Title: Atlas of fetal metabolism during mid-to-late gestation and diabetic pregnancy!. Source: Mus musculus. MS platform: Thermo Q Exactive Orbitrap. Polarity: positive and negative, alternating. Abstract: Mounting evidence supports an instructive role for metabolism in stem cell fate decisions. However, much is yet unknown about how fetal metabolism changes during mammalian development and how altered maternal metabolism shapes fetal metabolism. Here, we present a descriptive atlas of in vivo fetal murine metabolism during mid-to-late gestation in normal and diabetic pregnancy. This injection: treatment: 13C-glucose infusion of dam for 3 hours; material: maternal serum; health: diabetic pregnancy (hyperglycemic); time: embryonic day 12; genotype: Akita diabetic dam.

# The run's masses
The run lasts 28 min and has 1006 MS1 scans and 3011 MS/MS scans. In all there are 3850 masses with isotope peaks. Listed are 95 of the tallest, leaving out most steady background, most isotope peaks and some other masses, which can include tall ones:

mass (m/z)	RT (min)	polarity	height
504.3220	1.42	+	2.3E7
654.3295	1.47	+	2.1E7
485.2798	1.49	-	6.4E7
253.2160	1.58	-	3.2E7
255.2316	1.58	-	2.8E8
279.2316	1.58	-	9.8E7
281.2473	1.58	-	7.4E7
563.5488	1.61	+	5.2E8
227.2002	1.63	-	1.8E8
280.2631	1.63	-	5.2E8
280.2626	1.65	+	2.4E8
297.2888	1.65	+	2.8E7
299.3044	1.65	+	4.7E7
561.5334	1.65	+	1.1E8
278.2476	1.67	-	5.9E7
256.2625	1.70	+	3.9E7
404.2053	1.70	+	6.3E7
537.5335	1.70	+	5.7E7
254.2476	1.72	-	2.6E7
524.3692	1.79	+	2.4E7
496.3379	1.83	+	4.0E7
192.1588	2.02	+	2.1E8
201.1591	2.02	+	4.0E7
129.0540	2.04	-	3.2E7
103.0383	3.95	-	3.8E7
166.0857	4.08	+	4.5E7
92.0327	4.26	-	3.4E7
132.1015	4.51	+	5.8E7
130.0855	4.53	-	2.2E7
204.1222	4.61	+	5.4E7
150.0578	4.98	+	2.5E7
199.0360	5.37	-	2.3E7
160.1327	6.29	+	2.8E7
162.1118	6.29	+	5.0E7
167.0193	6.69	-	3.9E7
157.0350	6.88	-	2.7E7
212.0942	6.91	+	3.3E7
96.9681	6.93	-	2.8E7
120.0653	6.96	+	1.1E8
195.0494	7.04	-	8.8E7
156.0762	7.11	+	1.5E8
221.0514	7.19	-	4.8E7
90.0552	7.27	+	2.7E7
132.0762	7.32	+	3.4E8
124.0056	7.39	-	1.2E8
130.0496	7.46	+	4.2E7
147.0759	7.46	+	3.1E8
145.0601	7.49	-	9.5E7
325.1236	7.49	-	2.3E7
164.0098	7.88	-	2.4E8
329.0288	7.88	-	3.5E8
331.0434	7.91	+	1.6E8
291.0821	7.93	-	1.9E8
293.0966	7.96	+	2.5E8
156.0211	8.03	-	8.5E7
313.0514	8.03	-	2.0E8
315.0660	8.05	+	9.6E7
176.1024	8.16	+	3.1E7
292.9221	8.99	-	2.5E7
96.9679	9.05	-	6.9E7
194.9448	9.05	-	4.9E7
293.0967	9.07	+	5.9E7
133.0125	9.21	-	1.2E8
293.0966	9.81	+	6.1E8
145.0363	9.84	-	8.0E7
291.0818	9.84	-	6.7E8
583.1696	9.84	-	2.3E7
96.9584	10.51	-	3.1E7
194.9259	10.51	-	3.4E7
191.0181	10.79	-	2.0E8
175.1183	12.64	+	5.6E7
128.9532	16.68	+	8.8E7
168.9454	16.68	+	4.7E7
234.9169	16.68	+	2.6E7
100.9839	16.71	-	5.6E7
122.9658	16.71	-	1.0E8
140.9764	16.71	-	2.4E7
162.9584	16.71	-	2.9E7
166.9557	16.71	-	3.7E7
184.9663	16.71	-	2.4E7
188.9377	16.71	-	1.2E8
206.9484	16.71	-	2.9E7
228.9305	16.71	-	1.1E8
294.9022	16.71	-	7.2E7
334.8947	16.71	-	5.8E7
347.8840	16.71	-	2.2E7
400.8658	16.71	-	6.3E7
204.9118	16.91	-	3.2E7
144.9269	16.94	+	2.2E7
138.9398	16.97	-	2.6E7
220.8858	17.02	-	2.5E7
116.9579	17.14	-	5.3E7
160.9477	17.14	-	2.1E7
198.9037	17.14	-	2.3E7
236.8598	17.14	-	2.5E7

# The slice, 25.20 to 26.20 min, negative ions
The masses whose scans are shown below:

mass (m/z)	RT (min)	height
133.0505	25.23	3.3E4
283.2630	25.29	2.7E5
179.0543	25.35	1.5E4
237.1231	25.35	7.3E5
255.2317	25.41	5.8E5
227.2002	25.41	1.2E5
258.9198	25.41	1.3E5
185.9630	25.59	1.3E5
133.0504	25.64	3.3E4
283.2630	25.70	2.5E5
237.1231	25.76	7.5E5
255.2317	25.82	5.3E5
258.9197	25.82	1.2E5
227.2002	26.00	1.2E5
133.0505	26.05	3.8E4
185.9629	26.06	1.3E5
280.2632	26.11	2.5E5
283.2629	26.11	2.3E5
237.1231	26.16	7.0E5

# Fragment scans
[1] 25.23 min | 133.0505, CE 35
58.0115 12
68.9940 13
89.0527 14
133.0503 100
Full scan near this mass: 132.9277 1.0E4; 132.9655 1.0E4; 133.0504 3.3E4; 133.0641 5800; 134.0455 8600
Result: Tentative composition C5H9O4-. The spectrum may be mixed.

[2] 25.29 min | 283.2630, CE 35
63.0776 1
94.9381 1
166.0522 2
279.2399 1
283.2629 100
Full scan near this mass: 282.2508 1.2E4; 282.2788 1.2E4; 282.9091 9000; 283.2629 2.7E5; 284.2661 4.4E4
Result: Composition C18H35O2-; not identified further.

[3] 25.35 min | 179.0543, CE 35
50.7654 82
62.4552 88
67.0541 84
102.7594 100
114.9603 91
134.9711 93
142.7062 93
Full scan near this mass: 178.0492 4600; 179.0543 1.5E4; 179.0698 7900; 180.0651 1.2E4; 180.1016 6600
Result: Tentative composition C6H11O6-. Another ion of the same compound would help confirm this. Some main peaks are unassigned, so the spectrum may be mixed.

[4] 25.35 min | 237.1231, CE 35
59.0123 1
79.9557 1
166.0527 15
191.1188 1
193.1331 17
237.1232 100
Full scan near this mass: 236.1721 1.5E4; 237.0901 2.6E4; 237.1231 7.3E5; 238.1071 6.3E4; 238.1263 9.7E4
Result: Tentative composition C12H17N2O3-. This scan alone may not settle the call.

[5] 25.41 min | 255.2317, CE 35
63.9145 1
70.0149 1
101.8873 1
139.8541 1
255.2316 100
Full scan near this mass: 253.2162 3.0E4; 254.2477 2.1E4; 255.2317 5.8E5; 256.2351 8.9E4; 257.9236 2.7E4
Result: Composition C16H31O2-; not identified further.

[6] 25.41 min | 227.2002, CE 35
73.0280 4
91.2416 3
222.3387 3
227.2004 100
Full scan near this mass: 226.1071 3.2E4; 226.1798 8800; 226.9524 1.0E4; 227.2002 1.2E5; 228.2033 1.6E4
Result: Tentative composition C14H27O2-. This scan alone may not settle the call.

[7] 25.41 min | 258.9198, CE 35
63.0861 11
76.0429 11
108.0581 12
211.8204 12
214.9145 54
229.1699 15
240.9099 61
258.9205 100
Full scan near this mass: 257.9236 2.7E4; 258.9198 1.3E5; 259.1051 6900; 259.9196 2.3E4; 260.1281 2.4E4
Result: Likely inorganic or metal-containing ion. This scan alone may not settle the call. Confidence 0.78.

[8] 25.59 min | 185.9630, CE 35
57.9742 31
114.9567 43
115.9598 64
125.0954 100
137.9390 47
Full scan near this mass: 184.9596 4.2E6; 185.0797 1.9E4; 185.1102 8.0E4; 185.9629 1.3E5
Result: Likely inorganic or metal-containing ion. Confidence 0.80.

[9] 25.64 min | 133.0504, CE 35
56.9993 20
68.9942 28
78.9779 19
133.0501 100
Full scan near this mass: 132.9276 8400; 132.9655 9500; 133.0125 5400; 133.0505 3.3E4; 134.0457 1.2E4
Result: Tentative composition C5H9O4-. The spectrum may be mixed.

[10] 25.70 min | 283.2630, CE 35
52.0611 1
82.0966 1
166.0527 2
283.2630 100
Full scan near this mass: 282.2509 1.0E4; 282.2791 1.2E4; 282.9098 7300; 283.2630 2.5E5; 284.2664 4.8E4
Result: Composition C18H35O2-; not identified further.

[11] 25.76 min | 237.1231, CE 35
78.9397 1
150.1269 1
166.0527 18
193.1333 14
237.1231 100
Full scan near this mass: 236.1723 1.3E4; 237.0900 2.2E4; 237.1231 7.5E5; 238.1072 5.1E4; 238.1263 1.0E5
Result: Tentative composition C12H17N2O3-.

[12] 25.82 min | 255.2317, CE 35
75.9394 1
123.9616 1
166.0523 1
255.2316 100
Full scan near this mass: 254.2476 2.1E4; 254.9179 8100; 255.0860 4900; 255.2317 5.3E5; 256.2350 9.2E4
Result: Composition C16H31O2-; not identified further.

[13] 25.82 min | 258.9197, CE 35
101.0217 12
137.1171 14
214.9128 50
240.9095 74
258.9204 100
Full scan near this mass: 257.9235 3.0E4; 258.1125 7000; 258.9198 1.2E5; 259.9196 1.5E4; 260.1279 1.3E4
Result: Likely inorganic or metal-containing ion. Confidence 0.65.

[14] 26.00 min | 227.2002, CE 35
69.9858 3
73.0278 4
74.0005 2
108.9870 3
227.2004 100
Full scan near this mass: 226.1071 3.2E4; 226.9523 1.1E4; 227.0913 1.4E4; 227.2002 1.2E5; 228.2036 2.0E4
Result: Tentative composition C14H27O2-.

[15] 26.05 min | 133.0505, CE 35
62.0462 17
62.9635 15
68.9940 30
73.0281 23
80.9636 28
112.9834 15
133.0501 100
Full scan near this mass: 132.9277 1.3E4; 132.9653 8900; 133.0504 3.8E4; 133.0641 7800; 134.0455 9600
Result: Tentative composition C5H9O4-. This scan alone may not settle the call.

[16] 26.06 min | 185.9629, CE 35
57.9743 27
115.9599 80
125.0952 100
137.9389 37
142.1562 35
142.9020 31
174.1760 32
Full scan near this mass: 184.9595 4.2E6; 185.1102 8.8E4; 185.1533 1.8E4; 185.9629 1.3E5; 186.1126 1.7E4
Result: Likely inorganic or metal-containing ion. This scan alone may not settle the call. Confidence 0.78.

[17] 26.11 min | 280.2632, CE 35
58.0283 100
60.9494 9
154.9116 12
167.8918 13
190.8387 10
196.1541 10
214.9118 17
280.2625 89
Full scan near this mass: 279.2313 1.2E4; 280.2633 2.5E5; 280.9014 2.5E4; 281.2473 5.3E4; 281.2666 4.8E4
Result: Likely formula C18H35NO ([M-H]-, ion C18H34NO-). Some main peaks are unassigned, so the spectrum may be mixed.

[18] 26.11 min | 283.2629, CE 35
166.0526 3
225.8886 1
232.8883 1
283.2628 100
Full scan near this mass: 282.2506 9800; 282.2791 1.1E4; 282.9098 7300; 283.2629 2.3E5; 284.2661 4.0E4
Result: Composition C18H35O2-; not identified further.

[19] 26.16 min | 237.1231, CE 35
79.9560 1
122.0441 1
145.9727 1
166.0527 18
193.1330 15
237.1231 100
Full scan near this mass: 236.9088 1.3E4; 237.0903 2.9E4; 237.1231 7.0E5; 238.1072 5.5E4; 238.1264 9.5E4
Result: Tentative composition C12H17N2O3-. This scan alone may not settle the call.

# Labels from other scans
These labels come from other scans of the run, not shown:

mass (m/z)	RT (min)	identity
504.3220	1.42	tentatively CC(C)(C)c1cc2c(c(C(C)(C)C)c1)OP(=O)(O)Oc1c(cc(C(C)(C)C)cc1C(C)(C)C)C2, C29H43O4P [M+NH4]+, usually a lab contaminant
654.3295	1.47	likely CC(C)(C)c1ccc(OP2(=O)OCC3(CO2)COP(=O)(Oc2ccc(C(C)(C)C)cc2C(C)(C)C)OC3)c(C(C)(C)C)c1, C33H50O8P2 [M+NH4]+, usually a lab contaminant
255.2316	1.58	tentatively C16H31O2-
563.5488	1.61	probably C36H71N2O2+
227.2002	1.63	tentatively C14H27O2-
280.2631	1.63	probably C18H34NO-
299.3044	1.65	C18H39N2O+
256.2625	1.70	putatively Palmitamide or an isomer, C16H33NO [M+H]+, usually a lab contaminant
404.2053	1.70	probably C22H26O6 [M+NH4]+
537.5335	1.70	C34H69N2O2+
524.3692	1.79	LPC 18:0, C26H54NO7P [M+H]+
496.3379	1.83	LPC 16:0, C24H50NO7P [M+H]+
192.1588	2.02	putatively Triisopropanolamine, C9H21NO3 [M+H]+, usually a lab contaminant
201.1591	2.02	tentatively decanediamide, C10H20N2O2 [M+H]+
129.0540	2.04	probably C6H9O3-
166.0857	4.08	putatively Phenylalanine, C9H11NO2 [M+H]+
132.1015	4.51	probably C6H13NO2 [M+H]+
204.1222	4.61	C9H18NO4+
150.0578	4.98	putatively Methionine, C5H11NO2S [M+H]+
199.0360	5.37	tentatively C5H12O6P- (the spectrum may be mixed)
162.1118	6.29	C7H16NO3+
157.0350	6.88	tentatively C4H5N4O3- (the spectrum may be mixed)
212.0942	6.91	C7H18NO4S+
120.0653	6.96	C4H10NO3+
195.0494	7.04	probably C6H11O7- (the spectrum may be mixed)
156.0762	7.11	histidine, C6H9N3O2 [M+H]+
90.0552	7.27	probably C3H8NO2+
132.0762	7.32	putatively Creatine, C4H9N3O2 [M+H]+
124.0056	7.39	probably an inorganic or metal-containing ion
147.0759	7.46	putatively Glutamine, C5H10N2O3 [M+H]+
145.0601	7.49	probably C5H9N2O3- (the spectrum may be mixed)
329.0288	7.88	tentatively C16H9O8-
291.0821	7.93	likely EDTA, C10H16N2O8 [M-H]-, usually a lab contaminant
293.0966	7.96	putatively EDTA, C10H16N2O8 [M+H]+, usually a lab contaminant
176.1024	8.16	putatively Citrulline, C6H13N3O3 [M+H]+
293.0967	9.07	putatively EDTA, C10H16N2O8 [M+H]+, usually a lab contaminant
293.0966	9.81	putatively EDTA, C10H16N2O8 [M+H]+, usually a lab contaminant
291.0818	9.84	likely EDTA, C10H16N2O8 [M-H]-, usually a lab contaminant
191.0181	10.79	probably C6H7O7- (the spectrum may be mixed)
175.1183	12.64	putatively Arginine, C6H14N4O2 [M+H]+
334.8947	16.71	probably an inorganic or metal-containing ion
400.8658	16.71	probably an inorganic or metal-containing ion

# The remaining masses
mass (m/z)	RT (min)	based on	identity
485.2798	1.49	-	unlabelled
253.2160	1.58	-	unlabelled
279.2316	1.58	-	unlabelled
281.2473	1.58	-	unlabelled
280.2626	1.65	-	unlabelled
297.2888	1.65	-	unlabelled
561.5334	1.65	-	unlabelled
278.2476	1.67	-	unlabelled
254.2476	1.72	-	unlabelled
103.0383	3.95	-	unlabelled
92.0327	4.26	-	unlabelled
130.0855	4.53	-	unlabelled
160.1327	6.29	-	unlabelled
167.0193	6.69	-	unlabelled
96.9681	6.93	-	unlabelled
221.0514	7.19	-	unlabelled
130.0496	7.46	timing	probably [M+H-NH3]+ of the molecule that gives 147.0759 (putatively Glutamine)
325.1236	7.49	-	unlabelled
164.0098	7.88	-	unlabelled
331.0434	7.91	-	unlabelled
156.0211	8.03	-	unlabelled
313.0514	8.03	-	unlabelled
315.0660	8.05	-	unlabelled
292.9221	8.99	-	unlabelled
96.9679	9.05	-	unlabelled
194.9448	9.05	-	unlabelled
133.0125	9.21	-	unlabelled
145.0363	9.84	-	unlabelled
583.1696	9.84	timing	probably [2M-H]- of the molecule that gives 291.0818 (likely EDTA), usually a lab contaminant
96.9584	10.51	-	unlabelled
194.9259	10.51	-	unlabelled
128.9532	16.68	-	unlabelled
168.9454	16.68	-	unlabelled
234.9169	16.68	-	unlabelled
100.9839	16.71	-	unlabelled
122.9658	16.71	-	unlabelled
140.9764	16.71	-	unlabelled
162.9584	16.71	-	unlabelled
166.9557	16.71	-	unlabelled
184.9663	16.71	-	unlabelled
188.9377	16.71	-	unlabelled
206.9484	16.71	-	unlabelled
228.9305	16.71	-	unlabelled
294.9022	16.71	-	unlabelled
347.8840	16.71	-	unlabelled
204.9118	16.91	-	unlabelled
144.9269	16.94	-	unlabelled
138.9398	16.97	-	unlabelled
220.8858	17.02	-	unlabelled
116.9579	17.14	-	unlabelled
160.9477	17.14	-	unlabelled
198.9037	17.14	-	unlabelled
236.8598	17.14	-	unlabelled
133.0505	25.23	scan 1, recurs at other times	tentatively C5H9O4- (the spectrum may be mixed) (perhaps background, or a peak's tail)
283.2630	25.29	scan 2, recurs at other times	probably C18H35O2- (perhaps background, or a peak's tail)
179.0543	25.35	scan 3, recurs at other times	tentatively C6H11O6- (the spectrum may be mixed) (perhaps background, or a peak's tail)
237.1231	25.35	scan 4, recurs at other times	tentatively C12H17N2O3- (perhaps background, or a peak's tail)
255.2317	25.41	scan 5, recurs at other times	probably C16H31O2- (perhaps background, or a peak's tail)
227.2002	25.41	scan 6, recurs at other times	tentatively C14H27O2- (perhaps background, or a peak's tail)
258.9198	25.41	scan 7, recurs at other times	probably an inorganic or metal-containing ion (perhaps background, or a peak's tail)
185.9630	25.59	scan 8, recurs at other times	probably an inorganic or metal-containing ion (perhaps background, or a peak's tail)
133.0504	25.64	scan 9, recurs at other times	tentatively C5H9O4- (the spectrum may be mixed) (perhaps background, or a peak's tail)
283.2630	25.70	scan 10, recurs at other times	probably C18H35O2- (perhaps background, or a peak's tail)
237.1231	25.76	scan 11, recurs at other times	tentatively C12H17N2O3- (perhaps background, or a peak's tail)
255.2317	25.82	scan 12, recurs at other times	probably C16H31O2- (perhaps background, or a peak's tail)
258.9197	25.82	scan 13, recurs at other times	probably an inorganic or metal-containing ion (perhaps background, or a peak's tail)
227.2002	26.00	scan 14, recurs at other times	tentatively C14H27O2- (perhaps background, or a peak's tail)
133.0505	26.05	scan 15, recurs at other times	tentatively C5H9O4- (perhaps background, or a peak's tail)
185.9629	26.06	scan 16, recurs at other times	probably an inorganic or metal-containing ion (perhaps background, or a peak's tail)
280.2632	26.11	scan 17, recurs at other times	probably C18H35NO [M-H]- (the spectrum may be mixed) (perhaps background, or a peak's tail)
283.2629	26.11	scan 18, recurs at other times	probably C18H35O2- (perhaps background, or a peak's tail)
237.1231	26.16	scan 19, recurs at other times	tentatively C12H17N2O3- (perhaps background, or a peak's tail)

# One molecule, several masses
- At 7.46 min, 2 masses probably come from one molecule, putatively Glutamine (C5H10N2O3): 147.0759 [M+H]+ and 130.0496 [M+H-NH3]+.
- At 9.84 min, 2 masses probably come from one molecule, likely EDTA (C10H16N2O8), usually a lab contaminant: 291.0818 [M-H]- and 583.1696 [2M-H]-.